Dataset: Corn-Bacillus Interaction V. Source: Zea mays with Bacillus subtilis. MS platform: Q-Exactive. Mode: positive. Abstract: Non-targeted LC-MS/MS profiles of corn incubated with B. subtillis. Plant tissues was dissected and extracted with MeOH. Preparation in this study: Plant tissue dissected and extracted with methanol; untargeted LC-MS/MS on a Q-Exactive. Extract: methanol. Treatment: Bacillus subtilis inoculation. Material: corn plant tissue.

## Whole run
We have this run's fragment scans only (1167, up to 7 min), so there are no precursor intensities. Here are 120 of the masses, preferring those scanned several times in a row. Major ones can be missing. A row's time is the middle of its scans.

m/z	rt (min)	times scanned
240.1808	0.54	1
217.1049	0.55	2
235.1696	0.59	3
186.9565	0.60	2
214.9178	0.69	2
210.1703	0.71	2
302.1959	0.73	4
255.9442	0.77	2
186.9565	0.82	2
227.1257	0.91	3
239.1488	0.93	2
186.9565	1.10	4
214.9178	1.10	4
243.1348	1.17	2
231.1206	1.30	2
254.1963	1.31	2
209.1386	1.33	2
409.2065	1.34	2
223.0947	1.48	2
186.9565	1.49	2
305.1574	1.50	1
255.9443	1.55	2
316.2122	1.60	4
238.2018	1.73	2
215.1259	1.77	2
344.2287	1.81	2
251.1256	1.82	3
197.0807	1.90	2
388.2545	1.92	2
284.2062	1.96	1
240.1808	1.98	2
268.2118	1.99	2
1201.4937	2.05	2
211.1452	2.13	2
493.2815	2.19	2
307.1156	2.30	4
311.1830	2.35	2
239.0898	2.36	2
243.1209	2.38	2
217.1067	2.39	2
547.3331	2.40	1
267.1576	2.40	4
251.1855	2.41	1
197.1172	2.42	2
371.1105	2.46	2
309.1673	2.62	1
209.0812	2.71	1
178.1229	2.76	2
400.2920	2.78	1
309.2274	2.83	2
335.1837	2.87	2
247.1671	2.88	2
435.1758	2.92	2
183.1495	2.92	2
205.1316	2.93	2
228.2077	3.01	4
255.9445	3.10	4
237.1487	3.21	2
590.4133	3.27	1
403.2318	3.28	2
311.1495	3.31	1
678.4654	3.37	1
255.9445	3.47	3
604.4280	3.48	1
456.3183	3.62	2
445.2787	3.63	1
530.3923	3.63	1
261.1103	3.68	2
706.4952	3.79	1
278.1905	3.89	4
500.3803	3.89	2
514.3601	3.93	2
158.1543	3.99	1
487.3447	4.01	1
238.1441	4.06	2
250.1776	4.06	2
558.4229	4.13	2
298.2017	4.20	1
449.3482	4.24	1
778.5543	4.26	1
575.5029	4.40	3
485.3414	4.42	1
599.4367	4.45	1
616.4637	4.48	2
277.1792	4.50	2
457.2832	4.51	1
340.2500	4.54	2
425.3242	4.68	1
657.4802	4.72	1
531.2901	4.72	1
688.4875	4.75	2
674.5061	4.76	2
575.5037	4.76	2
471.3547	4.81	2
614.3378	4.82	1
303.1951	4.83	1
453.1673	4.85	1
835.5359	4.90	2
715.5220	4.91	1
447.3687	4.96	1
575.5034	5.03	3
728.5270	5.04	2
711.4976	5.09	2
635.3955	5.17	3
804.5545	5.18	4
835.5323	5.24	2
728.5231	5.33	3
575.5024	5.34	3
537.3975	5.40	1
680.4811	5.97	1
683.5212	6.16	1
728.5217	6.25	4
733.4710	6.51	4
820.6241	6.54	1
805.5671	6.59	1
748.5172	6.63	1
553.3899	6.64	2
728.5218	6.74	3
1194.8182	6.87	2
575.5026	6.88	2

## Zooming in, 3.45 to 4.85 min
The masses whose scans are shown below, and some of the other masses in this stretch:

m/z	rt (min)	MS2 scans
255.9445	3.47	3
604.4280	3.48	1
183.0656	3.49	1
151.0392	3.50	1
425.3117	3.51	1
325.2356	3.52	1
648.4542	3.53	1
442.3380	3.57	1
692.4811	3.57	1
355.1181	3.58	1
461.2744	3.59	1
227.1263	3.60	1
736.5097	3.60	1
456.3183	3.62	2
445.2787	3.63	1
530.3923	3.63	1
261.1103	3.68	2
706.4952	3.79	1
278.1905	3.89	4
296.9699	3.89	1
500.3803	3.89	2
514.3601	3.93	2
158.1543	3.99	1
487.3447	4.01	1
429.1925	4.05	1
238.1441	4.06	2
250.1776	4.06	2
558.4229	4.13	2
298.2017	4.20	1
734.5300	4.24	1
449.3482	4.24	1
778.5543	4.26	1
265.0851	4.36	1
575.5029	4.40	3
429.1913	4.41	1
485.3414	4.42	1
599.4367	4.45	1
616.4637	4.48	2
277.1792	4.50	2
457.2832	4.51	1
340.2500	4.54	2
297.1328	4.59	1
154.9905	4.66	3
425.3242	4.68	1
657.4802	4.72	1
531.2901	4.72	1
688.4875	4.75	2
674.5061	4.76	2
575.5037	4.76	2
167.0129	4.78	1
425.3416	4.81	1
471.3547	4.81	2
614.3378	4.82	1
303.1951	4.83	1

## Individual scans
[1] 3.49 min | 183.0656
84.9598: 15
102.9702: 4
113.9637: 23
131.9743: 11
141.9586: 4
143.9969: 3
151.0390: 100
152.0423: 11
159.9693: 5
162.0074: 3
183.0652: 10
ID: Likely formula C9H10O4 ([M+H]+, ion C9H11O4+).
Peaks: 151.0390 C8H7O3+ (CH4O lost) | 183.0652 C9H11O4+ (precursor)
Ranked candidates for C9H10O4 [M+H]+: Methyl 2-hydroxy-5-methoxybenzoate, COC(=O)c1cc(OC)ccc1O 28% | other 72%

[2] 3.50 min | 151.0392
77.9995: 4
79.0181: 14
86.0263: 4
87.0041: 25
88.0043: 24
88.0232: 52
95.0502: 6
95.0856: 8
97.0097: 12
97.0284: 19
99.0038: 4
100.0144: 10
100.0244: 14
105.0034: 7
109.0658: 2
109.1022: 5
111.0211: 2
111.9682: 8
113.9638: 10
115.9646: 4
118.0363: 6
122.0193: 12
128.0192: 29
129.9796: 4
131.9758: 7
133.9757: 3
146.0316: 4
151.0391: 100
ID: Ion formula C8H7O3+; adduct and structure open. Possibly formed in the source.

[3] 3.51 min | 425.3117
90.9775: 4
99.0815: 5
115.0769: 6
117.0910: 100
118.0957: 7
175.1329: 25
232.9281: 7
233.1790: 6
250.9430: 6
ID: Likely PPG (7), CC(O)COC(C)COC(C)COC(C)COC(C)COC(C)COC(C)CO or a close isomer (C21H44O8, [M+H]+). A better scan would help confirm this.
Peaks: 99.0815 C6H11O+ | 117.0910 C6H13O2+ | 175.1329 C9H19O3+
Ranked candidates for C21H44O8 [M+H]+: PPG (7), CC(O)COC(C)COC(C)COC(C)COC(C)COC(C)COC(C)CO 25% | CC(O)COCC(C)OCC(C)OCC(C)OCC(C)OCC(C)OCC(C)O 4% | OCCCOCCCOCCCOCCCOCCCOCCCOCCCO 3% | other 68%

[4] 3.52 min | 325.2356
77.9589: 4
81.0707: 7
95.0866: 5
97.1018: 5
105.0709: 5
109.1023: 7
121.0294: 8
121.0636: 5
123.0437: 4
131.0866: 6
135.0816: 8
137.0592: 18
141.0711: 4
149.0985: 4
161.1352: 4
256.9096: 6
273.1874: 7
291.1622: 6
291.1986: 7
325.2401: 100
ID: Best ion formula, uncertain: C19H33O4+. A better scan would help confirm this.
Peaks: 81.0707 C6H9+ | 95.0866 C7H11+ | 97.1018 C7H13+ | 105.0709 C8H9+ | 109.1023 C8H13+ | 121.0294 C7H5O2+ | 121.0636 C8H9O+ | 123.0437 C7H7O2+ | 131.0866 C10H11+ | 135.0816 C9H11O+ (C10H22O3 lost) | 137.0592 C8H9O2+ (C11H24O2 lost) | 141.0711 C11H9+ | 325.2401 C19H33O4+ (precursor)

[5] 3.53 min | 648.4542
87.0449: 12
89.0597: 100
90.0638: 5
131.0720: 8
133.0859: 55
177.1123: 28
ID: Likely formula C30H62O13 ([M+NH4]+, ion C30H66NO13+). Likely class: Organooxygen compounds.
Peaks: 87.0449 C4H7O2+ | 89.0597 C4H9O2+ | 133.0859 C6H13O3+ | 177.1123 C8H17O4+
Ranked candidates for C30H62O13 [M+NH4]+: CC(CO)OCC(C)OCC(C)OCC(C)OCC(C)OCC(C)OCCOCCOCCOCCOCCOCCO (in silico) 10% | CCCCCCOCCOCCOCCOCCOCCOCCOCCOCCOCCOCCOCCOCCO 3% | other 87%

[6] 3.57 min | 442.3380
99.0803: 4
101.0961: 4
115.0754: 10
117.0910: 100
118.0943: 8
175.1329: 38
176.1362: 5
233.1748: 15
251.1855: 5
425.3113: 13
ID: Appears at about the same time as scan 3, and the two masses fit one molecule, C21H44O8, as [M+H]+ there and [M+NH4]+ here. Likely PPG (7), CC(O)COC(C)COC(C)COC(C)COC(C)COC(C)COC(C)CO (C21H44O8, [M+NH4]+). Likely class: Organooxygen compounds.
Peaks: 99.0803 C6H11O+ | 115.0754 C6H11O2+ | 117.0910 C6H13O2+ | 175.1329 C9H19O3+ | 233.1748 C12H25O4+ | 251.1855 C12H27O5+ (C9H21NO3 lost) | 425.3113 C21H45O8+ (NH3 lost)
Ranked candidates for C21H44O8 [M+NH4]+: PPG (7), CC(O)COC(C)COC(C)COC(C)COC(C)COC(C)COC(C)CO 76% | CC(O)COCC(C)OCC(C)OCC(C)OCC(C)OCC(C)OCC(C)O 4% | other 20%

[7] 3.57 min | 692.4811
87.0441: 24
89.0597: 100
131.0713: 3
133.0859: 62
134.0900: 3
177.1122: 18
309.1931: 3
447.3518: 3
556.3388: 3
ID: Best ion formula, uncertain: C32H70NO14+.
Peaks: 87.0441 C4H7O2+ | 89.0597 C4H9O2+ | 133.0859 C6H13O3+ | 177.1122 C8H17O4+
Ranked candidates for C32H66O14 [M+NH4]+: CC(CO)OCC(C)OCC(C)OCC(C)OCC(C)OCC(C)OCCOCCOCCOCCOCCOCCOCCO (in silico) 10% | other 90%

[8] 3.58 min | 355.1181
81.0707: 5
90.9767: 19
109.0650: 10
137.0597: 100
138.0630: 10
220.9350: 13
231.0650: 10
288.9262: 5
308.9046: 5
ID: Candidate ion formulas, none certain: C12H23N2O8S+, score 0.10.

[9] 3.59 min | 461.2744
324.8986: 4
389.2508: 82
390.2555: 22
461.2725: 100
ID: Best ion formula, uncertain: C21H42NaO9+. A better scan would help confirm this.
Ranked candidates for C21H42O9 [M+Na]+: CCCCCCOCCOCCOCCOCCOCCOCCOCCC(=O)O 26% | CC(O)COC(C)COC(C)COC(C)COC(C)COC(C)COCCC(=O)O 5% | other 69%

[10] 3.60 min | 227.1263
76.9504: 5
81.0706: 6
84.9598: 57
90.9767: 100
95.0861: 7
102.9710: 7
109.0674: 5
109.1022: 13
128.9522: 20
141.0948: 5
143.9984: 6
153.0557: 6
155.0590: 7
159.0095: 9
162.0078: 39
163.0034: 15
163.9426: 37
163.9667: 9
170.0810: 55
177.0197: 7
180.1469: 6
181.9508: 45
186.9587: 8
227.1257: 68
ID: No annotation.

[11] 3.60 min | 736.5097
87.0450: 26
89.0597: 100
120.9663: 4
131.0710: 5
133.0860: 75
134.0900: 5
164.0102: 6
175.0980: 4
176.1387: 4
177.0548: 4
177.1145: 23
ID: Best ion formula, uncertain: C34H74NO15+. Likely class: Organooxygen compounds. A better scan would help confirm this.
Peaks: 87.0450 C4H7O2+ | 89.0597 C4H9O2+ | 131.0710 C6H11O3+ | 133.0860 C6H13O3+

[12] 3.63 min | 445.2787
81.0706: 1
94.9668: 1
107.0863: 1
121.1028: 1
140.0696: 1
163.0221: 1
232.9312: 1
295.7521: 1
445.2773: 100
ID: Ion formula C21H42NaO8+; adduct and structure open. This ion alone may not settle the call.

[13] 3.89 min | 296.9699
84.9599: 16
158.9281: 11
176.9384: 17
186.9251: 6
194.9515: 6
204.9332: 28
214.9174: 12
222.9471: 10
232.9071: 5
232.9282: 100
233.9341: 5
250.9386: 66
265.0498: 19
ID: Reads as inorganic or metal-containing ion.

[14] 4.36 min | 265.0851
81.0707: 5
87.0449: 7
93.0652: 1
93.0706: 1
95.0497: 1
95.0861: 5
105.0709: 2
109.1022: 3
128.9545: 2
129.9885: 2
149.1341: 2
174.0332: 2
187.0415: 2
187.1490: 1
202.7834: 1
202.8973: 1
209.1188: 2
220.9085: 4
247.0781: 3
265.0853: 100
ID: Candidate ion formulas, none certain: C9H17N2O5S+, score 0.38. Small ions: 109.1022 C8H13+, 105.0709 C8H9+, 95.0861 C7H11+, 93.0706 C7H9+, 87.0449 C4H7O2+, 81.0707 C6H9+.

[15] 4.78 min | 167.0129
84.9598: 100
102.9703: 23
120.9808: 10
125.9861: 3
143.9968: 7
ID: Reads as inorganic or metal-containing ion.

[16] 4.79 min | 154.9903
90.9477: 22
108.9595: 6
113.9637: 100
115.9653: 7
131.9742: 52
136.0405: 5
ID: Reads as inorganic or metal-containing ion.

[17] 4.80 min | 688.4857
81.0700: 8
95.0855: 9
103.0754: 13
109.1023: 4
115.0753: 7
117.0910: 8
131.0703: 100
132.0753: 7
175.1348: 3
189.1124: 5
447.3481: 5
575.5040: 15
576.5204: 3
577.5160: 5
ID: Likely formula C33H66O13 ([M+NH4]+, ion C33H70NO13+). A better scan would help confirm this.
Peaks: 81.0700 C6H9+ | 95.0855 C7H11+ | 103.0754 C5H11O2+ | 115.0753 C6H11O2+ | 117.0910 C6H13O2+ | 131.0703 C6H11O3+ | 189.1124 C9H17O4+
Ranked candidates for C33H66O13 [M+NH4]+: CC(O)COC(C)COC(C)COC(C)COC(C)COC(C)COC(C)COC(C)COC(C)COC(C)COC(C)C(=O)O (in silico) 10% | CC(O)COC(C)COC(C)COC(C)COC(C)COC(C)COC(C)COC(C)COC(C)COC(C)COCCC(=O)O 5% | other 85%

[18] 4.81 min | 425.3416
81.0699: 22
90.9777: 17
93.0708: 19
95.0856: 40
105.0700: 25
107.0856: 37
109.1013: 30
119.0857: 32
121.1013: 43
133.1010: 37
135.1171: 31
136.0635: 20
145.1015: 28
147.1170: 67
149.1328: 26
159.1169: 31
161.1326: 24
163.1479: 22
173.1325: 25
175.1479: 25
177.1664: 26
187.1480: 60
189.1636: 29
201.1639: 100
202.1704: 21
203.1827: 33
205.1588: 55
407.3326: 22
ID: Ion formula C29H45O2+; adduct and structure open. Likely class: Prenol lipids.
Peaks: 81.0699 C6H9+ | 93.0708 C7H9+ | 95.0856 C7H11+ | 105.0700 C8H9+ | 107.0856 C8H11+ | 109.1013 C8H13+ | 119.0857 C9H11+ | 121.1013 C9H13+ | 133.1010 C10H13+ | 135.1171 C10H15+ | 145.1015 C11H13+ | 147.1170 C11H15+ | 149.1328 C11H17+ | 159.1169 C12H15+ | 161.1326 C12H17+ | 163.1479 C12H19+ | 173.1325 C13H17+ | 175.1479 C13H19+ | 187.1480 C14H19+ | 189.1636 C14H21+ | 201.1639 C15H21+ | 205.1588 C14H21O+ | 407.3326 C29H43O+ (H2O lost)

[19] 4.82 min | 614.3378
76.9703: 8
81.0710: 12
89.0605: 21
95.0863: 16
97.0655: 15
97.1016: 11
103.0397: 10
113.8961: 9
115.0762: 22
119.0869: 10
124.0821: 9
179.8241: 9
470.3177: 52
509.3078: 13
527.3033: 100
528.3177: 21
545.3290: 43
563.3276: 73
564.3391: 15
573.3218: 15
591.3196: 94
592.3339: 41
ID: Small ions: 115.0762 C6H11O2+, 97.1016 C7H13+, 97.0655 C6H9O+, 95.0863 C7H11+, 89.0605 C4H9O2+, 81.0710 C6H9+.

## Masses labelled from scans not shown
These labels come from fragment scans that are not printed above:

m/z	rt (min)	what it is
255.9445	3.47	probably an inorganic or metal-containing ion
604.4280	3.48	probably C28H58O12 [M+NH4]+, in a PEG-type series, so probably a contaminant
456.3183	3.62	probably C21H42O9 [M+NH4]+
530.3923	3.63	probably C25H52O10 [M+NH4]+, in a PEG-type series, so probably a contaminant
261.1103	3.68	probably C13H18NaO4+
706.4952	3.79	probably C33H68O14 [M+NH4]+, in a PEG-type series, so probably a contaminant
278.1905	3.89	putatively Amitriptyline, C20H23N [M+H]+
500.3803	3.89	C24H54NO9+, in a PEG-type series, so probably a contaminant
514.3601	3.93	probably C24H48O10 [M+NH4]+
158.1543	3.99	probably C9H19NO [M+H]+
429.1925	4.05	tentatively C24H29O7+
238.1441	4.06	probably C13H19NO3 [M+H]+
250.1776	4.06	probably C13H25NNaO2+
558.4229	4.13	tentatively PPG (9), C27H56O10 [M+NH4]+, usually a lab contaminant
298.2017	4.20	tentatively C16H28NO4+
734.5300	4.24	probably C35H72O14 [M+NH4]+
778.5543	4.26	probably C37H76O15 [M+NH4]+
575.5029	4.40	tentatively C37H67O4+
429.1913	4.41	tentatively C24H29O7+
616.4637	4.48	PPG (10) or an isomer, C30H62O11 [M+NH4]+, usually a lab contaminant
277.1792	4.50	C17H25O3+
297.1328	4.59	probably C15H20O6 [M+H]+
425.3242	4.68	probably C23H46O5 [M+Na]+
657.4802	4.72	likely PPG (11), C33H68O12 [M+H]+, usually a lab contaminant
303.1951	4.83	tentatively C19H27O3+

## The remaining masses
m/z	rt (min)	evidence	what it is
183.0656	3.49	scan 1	probably C9H10O4 [M+H]+
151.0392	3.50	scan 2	probably C8H7O3+
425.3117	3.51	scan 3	likely PPG (7) or an isomer, C21H44O8 [M+H]+, usually a lab contaminant
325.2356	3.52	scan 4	tentatively C19H33O4+
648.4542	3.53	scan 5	probably C30H62O13 [M+NH4]+, in a PEG-type series, so probably a contaminant
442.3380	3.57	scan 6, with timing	probably [M+NH4]+ of the molecule that gives 425.3117 (likely PPG (7) or an isomer), usually a lab contaminant
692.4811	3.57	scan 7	tentatively C32H70NO14+, in a PEG-type series, so probably a contaminant
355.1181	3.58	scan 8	not assigned
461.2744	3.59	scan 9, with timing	probably [M+Na]+ of the molecule that gives 456.3183 (C21H42O9)
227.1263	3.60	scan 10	not assigned
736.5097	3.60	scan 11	tentatively C34H74NO15+, in a PEG-type series, so probably a contaminant
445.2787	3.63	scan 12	probably C21H42NaO8+
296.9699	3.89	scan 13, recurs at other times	probably an inorganic or metal-containing ion (perhaps background, or a peak's tail)
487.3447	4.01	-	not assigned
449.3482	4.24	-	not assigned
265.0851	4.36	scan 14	not assigned
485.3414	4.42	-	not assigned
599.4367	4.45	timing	probably [M+H]+ of the molecule that gives 616.4637 (PPG (10) or an isomer), usually a lab contaminant
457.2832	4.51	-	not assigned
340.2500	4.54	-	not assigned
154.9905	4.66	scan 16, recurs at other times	probably an inorganic or metal-containing ion (perhaps background, or a peak's tail)
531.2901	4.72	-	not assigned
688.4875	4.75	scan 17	probably C33H66O13 [M+NH4]+
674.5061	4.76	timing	probably [M+NH4]+ of the molecule that gives 657.4802 (likely PPG (11)), usually a lab contaminant
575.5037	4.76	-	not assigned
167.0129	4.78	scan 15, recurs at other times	probably an inorganic or metal-containing ion (perhaps background, or a peak's tail)
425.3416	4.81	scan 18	C29H45O2+
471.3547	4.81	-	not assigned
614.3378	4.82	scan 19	not assigned

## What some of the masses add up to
- At 3.51 min, 2 masses probably come from one molecule, likely PPG (7) or an isomer (C21H44O8), usually a lab contaminant: 425.3117 [M+H]+ and 442.3380 [M+NH4]+.
- At 3.62 min, 2 masses probably come from one molecule, C21H42O9: 456.3183 [M+NH4]+ and 461.2744 [M+Na]+.
- At 4.48 min, 2 masses probably come from one molecule, PPG (10) or an isomer (C30H62O11), usually a lab contaminant: 616.4637 [M+NH4]+ and 599.4367 [M+H]+.
- At 4.72 min, 2 masses probably come from one molecule, likely PPG (11) (C33H68O12), usually a lab contaminant: 657.4802 [M+H]+ and 674.5061 [M+NH4]+.